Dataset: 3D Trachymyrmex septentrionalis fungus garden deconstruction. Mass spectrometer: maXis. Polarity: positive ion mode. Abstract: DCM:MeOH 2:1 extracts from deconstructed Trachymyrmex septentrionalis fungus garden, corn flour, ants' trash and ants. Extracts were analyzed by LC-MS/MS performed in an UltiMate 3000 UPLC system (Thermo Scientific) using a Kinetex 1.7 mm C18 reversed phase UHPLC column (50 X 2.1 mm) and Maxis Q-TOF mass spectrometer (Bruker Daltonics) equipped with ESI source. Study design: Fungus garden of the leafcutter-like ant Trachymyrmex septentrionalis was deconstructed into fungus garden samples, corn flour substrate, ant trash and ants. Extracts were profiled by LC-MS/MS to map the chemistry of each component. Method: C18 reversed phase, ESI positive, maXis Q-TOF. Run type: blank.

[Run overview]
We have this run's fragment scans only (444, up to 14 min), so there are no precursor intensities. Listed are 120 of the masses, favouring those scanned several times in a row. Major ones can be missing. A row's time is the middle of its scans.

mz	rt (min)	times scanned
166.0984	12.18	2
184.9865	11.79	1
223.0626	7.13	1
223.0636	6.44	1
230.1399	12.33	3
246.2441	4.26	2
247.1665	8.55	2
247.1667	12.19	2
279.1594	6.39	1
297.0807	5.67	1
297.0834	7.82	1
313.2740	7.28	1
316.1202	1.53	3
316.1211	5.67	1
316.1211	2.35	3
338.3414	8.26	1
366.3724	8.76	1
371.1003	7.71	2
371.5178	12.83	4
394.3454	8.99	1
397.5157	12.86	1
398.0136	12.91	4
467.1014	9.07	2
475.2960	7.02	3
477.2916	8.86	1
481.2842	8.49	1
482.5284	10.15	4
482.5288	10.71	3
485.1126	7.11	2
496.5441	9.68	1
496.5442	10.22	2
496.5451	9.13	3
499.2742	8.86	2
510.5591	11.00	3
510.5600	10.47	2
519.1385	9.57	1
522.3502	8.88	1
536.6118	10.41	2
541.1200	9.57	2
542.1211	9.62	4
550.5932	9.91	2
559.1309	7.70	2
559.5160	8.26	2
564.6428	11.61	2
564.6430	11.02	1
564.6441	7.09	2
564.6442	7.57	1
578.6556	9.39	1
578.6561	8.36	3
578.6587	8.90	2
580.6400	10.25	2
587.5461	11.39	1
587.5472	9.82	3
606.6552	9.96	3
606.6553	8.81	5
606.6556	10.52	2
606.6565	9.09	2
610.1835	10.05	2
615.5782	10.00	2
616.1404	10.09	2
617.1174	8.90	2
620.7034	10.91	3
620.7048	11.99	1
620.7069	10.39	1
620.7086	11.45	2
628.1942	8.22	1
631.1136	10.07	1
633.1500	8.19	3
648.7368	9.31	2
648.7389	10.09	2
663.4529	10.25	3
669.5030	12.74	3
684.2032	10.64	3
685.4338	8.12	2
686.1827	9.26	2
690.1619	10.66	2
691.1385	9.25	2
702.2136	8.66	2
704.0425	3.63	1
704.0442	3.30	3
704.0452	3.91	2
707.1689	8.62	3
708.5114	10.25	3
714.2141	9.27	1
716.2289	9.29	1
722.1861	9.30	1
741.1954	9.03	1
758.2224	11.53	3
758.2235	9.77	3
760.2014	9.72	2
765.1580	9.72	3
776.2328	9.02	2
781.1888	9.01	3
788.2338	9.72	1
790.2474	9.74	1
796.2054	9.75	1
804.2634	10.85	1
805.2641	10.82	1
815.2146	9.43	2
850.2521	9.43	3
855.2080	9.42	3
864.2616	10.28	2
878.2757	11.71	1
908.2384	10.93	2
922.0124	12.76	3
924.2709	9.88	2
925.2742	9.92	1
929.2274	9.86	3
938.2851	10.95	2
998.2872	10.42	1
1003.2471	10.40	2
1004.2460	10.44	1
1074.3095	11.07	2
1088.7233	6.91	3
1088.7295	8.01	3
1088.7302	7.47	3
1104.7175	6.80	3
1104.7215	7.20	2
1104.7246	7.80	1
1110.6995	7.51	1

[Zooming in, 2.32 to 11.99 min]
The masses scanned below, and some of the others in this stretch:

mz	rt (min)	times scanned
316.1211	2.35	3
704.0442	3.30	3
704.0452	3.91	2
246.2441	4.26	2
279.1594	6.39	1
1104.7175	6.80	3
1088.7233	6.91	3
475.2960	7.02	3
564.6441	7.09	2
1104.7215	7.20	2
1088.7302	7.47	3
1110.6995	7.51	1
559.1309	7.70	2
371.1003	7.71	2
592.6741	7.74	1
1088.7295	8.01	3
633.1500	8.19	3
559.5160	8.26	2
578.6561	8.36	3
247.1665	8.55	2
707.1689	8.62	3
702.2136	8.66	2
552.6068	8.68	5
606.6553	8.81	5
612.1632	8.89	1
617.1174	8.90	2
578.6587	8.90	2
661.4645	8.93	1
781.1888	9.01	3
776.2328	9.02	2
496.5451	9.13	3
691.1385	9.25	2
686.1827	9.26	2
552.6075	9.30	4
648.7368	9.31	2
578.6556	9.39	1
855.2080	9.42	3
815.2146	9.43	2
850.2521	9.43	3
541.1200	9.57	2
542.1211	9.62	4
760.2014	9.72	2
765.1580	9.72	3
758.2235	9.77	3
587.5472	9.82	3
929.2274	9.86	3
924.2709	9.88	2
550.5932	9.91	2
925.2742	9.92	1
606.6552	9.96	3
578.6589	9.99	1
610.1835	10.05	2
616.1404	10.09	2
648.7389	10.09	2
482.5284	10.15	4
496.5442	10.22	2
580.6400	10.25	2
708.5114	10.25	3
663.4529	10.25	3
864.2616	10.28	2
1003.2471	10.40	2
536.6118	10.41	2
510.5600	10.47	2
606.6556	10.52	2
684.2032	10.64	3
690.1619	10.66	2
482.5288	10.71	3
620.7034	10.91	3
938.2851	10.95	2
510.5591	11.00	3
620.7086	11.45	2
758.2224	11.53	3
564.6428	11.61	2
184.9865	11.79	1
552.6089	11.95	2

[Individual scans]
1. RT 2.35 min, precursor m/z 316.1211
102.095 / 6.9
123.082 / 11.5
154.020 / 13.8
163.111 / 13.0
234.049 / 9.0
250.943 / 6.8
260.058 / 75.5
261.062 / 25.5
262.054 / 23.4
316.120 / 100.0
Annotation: [M+H]+ of C17H18ClN3O; best candidate, uncertain: Bumetrizole, Cc1cc(-n2nc3ccc(Cl)cc3n2)c(O)c(C(C)(C)C)c1. This scan alone may not settle the call.
Peaks: 163.111: C9H13N3+•; 260.058: C13H11ClN3O+ (C4H8 lost); 316.120: C17H19ClN3O+ precursor
Chance of each structure for C17H18ClN3O [M+H]+: 0.61 Bumetrizole, Cc1cc(-n2nc3ccc(Cl)cc3n2)c(O)c(C(C)(C)C)c1; 0.39 something else

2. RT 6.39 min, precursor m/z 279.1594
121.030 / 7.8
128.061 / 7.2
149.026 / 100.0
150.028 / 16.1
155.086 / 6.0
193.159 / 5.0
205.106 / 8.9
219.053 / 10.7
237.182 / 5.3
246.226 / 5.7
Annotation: Tentatively Dibutyl phthalate, CCCCOC(=O)c1ccccc1C(=O)OCCCC or a related isomer (C16H22O4, [M+H]+). Much of the strong signal is not assigned to this ion.

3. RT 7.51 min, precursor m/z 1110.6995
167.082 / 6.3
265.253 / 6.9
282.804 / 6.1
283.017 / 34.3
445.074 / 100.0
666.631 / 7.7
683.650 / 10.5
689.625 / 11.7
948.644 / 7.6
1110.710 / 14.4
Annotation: Ion formula probably C54H106NNaO18P+. Likely class: Sphingolipids. This scan alone may not settle the call.
Peaks: 683.650: C43H88O3P+; 689.625: C41H86O5P+; 1110.710: C54H106NNaO18P+ precursor

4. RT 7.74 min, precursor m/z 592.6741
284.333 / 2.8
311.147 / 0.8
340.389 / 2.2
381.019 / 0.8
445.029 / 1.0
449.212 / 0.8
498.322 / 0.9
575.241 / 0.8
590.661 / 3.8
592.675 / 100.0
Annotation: Ion formula C41H86N+; adduct and structure open. This scan alone may not settle the call.

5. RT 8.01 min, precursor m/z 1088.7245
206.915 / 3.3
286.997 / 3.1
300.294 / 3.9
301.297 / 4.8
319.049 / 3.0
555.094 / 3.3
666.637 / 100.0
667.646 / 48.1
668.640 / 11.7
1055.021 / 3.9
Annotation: Ion formula probably C54H107NO18P+. Likely class: Sphingolipids.
Chance of each structure for C54H106NO18P [M+H]+: 0.16 MIPC t18:0/24:0, CCCCCCCCCCCCCCCCCCCCCCC(O)C(=O)NC(COP(=O)(O)OC1C(O)C(O)C(O)C(O)C1OC1OC(CO)C(O)C(O)C1O)C(O)C(O)CCCCCCCCCCCCCC; 0.84 something else

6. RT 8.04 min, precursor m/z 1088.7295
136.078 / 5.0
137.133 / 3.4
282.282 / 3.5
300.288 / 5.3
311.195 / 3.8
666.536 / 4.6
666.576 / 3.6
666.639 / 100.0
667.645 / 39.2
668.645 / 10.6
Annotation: Ion formula probably C54H107NO18P+. Likely class: Sphingolipids.
Peaks: 666.639: C42H84NO4+
Chance of each structure for C54H106NO18P [M+H]+: 0.16 MIPC t18:0/24:0, CCCCCCCCCCCCCCCCCCCCCCC(O)C(=O)NC(COP(=O)(O)OC1C(O)C(O)C(O)C(O)C1OC1OC(CO)C(O)C(O)C1O)C(O)C(O)CCCCCCCCCCCCCC; 0.84 something else

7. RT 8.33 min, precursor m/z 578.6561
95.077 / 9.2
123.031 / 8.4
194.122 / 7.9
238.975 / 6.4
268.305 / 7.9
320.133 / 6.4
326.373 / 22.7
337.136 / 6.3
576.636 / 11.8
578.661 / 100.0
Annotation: Ion formula probably C40H84N+. This scan alone may not settle the call.

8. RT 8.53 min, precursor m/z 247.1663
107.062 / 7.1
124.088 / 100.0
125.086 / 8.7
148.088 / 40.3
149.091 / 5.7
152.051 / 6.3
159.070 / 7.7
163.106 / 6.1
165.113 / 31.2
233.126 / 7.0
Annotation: Ion formula probably C12H19N6+. This scan alone may not settle the call.
Peaks: 124.088: C6H10N3+ (C6H9N3 lost); 148.088: C8H10N3+ (C4H9N3 lost); 165.113: C8H13N4+ (C4H6N2 lost)

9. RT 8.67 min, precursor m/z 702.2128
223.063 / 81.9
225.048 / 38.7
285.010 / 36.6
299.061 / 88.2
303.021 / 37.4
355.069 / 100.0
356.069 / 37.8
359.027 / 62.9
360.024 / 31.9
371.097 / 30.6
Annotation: Reads as siloxane background ion.

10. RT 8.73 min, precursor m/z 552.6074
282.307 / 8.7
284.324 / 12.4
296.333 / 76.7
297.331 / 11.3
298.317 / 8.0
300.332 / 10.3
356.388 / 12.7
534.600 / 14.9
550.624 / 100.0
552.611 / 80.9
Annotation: Ion formula probably C37H78NO+.

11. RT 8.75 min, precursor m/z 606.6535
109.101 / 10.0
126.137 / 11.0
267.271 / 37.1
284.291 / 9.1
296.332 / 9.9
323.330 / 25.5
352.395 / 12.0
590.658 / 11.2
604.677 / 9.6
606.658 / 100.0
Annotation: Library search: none. No confident formula. Low-mass fragments fit 109.101 C8H13+.

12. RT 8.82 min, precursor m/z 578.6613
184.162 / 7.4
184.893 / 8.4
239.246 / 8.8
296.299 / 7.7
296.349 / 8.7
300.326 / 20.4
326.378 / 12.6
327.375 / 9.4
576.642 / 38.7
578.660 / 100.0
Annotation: Ion formula probably C40H84N+.

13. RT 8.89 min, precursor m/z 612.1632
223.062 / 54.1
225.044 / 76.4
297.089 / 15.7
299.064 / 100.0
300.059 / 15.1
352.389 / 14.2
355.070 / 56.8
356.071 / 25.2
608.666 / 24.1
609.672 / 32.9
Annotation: Reads as siloxane background ion.

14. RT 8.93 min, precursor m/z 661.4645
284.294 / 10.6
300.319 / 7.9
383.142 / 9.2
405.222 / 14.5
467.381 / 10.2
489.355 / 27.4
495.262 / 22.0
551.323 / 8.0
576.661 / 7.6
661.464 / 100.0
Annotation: Ion formula C37H66NaO8+; adduct and structure open. This scan alone may not settle the call.

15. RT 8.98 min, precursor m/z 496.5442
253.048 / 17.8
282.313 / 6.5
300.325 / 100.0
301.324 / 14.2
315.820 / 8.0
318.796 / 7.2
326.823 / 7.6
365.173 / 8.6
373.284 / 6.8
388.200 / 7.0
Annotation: Ion formula probably C33H70NO+.

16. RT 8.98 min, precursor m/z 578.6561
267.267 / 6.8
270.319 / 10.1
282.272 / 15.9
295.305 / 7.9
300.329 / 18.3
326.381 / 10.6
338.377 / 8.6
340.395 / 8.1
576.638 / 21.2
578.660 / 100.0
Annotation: Ion formula probably C40H84N+. This scan alone may not settle the call.

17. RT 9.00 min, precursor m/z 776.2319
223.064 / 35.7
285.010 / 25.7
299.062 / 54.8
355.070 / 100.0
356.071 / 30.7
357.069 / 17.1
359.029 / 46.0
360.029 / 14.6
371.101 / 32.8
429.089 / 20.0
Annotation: Reads as siloxane background ion.

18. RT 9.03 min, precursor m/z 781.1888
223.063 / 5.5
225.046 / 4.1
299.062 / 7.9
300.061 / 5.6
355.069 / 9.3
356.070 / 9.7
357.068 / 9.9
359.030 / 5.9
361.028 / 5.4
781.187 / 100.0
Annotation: Reads as siloxane background ion.

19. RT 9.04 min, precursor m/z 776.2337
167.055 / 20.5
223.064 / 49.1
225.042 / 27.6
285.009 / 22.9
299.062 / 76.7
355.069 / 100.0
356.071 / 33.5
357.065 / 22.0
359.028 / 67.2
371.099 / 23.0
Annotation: Reads as siloxane background ion.

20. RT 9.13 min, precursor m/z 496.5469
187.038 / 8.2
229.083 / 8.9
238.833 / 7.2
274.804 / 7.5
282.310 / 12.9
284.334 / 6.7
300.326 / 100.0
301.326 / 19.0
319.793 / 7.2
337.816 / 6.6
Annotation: Ion formula probably C33H70NO+. This scan alone may not settle the call.
Peaks: 300.326: C19H42NO+ (C14H28 lost)

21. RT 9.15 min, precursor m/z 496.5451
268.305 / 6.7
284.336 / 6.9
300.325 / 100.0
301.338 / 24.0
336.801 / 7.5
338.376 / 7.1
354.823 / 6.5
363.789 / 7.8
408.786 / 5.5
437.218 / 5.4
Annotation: Ion formula probably C33H70NO+. This scan alone may not settle the call.

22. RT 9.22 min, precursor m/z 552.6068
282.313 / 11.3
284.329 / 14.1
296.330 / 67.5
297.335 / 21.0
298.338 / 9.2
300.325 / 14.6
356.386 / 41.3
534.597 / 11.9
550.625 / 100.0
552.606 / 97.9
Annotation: Ion formula probably C37H78NO+.

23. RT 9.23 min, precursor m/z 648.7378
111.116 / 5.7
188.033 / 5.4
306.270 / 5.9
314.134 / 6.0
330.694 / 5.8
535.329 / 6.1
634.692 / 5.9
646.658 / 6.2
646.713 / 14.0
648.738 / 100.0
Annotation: Ion formula probably C45H94N+. This scan alone may not settle the call.

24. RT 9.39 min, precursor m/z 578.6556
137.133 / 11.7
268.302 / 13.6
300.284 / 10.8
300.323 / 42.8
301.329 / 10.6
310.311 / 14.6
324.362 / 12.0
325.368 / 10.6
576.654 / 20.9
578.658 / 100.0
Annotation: Ion formula probably C40H84N+. This scan alone may not settle the call.

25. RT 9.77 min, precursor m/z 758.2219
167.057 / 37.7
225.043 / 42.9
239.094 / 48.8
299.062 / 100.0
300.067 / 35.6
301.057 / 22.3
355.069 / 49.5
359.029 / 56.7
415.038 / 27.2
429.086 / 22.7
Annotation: Reads as siloxane background ion.

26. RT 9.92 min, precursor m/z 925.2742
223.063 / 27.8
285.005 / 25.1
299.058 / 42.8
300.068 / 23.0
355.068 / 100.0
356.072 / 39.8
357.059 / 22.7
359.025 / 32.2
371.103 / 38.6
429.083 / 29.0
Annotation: Reads as siloxane background ion.

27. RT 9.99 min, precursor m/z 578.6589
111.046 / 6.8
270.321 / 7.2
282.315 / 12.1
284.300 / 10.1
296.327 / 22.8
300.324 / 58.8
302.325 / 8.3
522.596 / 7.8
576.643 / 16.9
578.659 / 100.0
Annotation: Ion formula probably C40H84N+. This scan alone may not settle the call.

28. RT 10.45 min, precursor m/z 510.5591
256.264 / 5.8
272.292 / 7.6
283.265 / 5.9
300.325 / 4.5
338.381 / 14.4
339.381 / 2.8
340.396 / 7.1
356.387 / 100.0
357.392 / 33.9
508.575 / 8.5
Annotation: Ion formula C34H72NO+; adduct and structure open. This scan alone may not settle the call.

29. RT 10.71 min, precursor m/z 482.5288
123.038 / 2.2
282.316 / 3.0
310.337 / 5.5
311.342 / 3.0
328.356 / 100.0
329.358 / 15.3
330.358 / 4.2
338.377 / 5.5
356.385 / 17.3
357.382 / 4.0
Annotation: Ion formula C32H68NO+; adduct and structure open. This scan alone may not settle the call.
Peaks: 328.356: C21H46NO+ (C11H22 lost); 338.377: C23H48N+ (C9H20O lost)

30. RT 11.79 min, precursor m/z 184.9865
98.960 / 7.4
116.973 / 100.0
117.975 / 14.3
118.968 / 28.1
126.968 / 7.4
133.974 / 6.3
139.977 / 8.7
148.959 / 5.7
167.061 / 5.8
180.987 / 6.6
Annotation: Reads as inorganic or metal-containing ion.

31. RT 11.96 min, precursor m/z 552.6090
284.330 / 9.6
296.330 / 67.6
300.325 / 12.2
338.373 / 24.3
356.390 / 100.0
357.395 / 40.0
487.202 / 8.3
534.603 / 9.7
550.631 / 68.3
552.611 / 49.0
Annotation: Ion formula probably C37H78NO+.
Peaks: 296.330: C20H42N+; 300.325: C19H42NO+; 356.390: C23H50NO+ (C14H28 lost); 534.603: C37H76N+ (H2O lost); 552.611: C37H78NO+ precursor

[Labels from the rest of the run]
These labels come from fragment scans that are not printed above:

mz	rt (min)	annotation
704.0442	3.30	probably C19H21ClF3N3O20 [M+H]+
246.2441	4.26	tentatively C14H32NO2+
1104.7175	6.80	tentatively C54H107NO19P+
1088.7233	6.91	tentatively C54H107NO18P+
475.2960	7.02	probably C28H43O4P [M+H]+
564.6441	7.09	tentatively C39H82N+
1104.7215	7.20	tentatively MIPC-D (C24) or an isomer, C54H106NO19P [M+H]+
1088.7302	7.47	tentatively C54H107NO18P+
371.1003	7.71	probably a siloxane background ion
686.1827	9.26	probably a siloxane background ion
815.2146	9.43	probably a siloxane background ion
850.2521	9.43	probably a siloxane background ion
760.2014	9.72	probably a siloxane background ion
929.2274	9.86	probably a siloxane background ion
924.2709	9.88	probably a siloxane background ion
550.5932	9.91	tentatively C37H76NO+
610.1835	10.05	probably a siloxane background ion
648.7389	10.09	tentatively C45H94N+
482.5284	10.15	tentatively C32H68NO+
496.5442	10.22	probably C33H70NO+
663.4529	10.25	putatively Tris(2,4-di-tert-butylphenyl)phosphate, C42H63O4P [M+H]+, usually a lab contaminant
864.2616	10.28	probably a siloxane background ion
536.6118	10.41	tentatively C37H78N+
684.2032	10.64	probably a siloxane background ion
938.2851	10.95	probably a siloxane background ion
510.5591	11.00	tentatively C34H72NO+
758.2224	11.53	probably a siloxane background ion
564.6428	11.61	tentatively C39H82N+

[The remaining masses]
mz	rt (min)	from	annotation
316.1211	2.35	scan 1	tentatively Bumetrizole, C17H18ClN3O [M+H]+, usually a lab contaminant
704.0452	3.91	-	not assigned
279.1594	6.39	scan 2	tentatively Dibutyl phthalate or an isomer, C16H22O4 [M+H]+ (the spectrum may be mixed), usually a lab contaminant
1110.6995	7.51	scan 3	tentatively C54H106NNaO18P+
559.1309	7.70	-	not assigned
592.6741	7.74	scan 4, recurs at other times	probably C41H86N+ (perhaps background, or a peak's tail)
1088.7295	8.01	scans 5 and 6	tentatively C54H107NO18P+
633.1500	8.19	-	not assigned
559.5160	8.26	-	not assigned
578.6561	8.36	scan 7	tentatively C40H84N+
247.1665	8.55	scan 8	tentatively C12H19N6+
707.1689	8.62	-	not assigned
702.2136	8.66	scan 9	probably a siloxane background ion
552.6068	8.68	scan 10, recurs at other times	tentatively C37H78NO+ (perhaps background, or a peak's tail)
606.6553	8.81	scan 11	not assigned
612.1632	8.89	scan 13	probably a siloxane background ion
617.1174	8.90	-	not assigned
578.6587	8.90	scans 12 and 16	tentatively C40H84N+
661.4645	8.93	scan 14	probably C37H66NaO8+
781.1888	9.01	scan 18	probably a siloxane background ion
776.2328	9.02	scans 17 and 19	probably a siloxane background ion
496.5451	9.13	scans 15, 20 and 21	tentatively C33H70NO+
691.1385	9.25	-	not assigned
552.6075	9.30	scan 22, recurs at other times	tentatively C37H78NO+ (perhaps background, or a peak's tail)
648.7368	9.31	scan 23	tentatively C45H94N+
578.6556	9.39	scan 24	tentatively C40H84N+
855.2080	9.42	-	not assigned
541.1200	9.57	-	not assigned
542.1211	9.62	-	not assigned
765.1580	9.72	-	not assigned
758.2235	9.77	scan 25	probably a siloxane background ion
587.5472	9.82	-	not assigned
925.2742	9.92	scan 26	probably a siloxane background ion
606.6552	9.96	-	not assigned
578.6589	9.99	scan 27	tentatively C40H84N+
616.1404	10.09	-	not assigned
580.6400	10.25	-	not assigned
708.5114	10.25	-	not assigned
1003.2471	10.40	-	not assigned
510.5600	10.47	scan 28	probably C34H72NO+
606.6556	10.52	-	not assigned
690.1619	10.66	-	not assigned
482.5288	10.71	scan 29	probably C32H68NO+
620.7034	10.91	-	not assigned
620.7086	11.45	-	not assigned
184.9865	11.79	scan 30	probably an inorganic or metal-containing ion
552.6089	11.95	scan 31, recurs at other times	tentatively C37H78NO+ (perhaps background, or a peak's tail)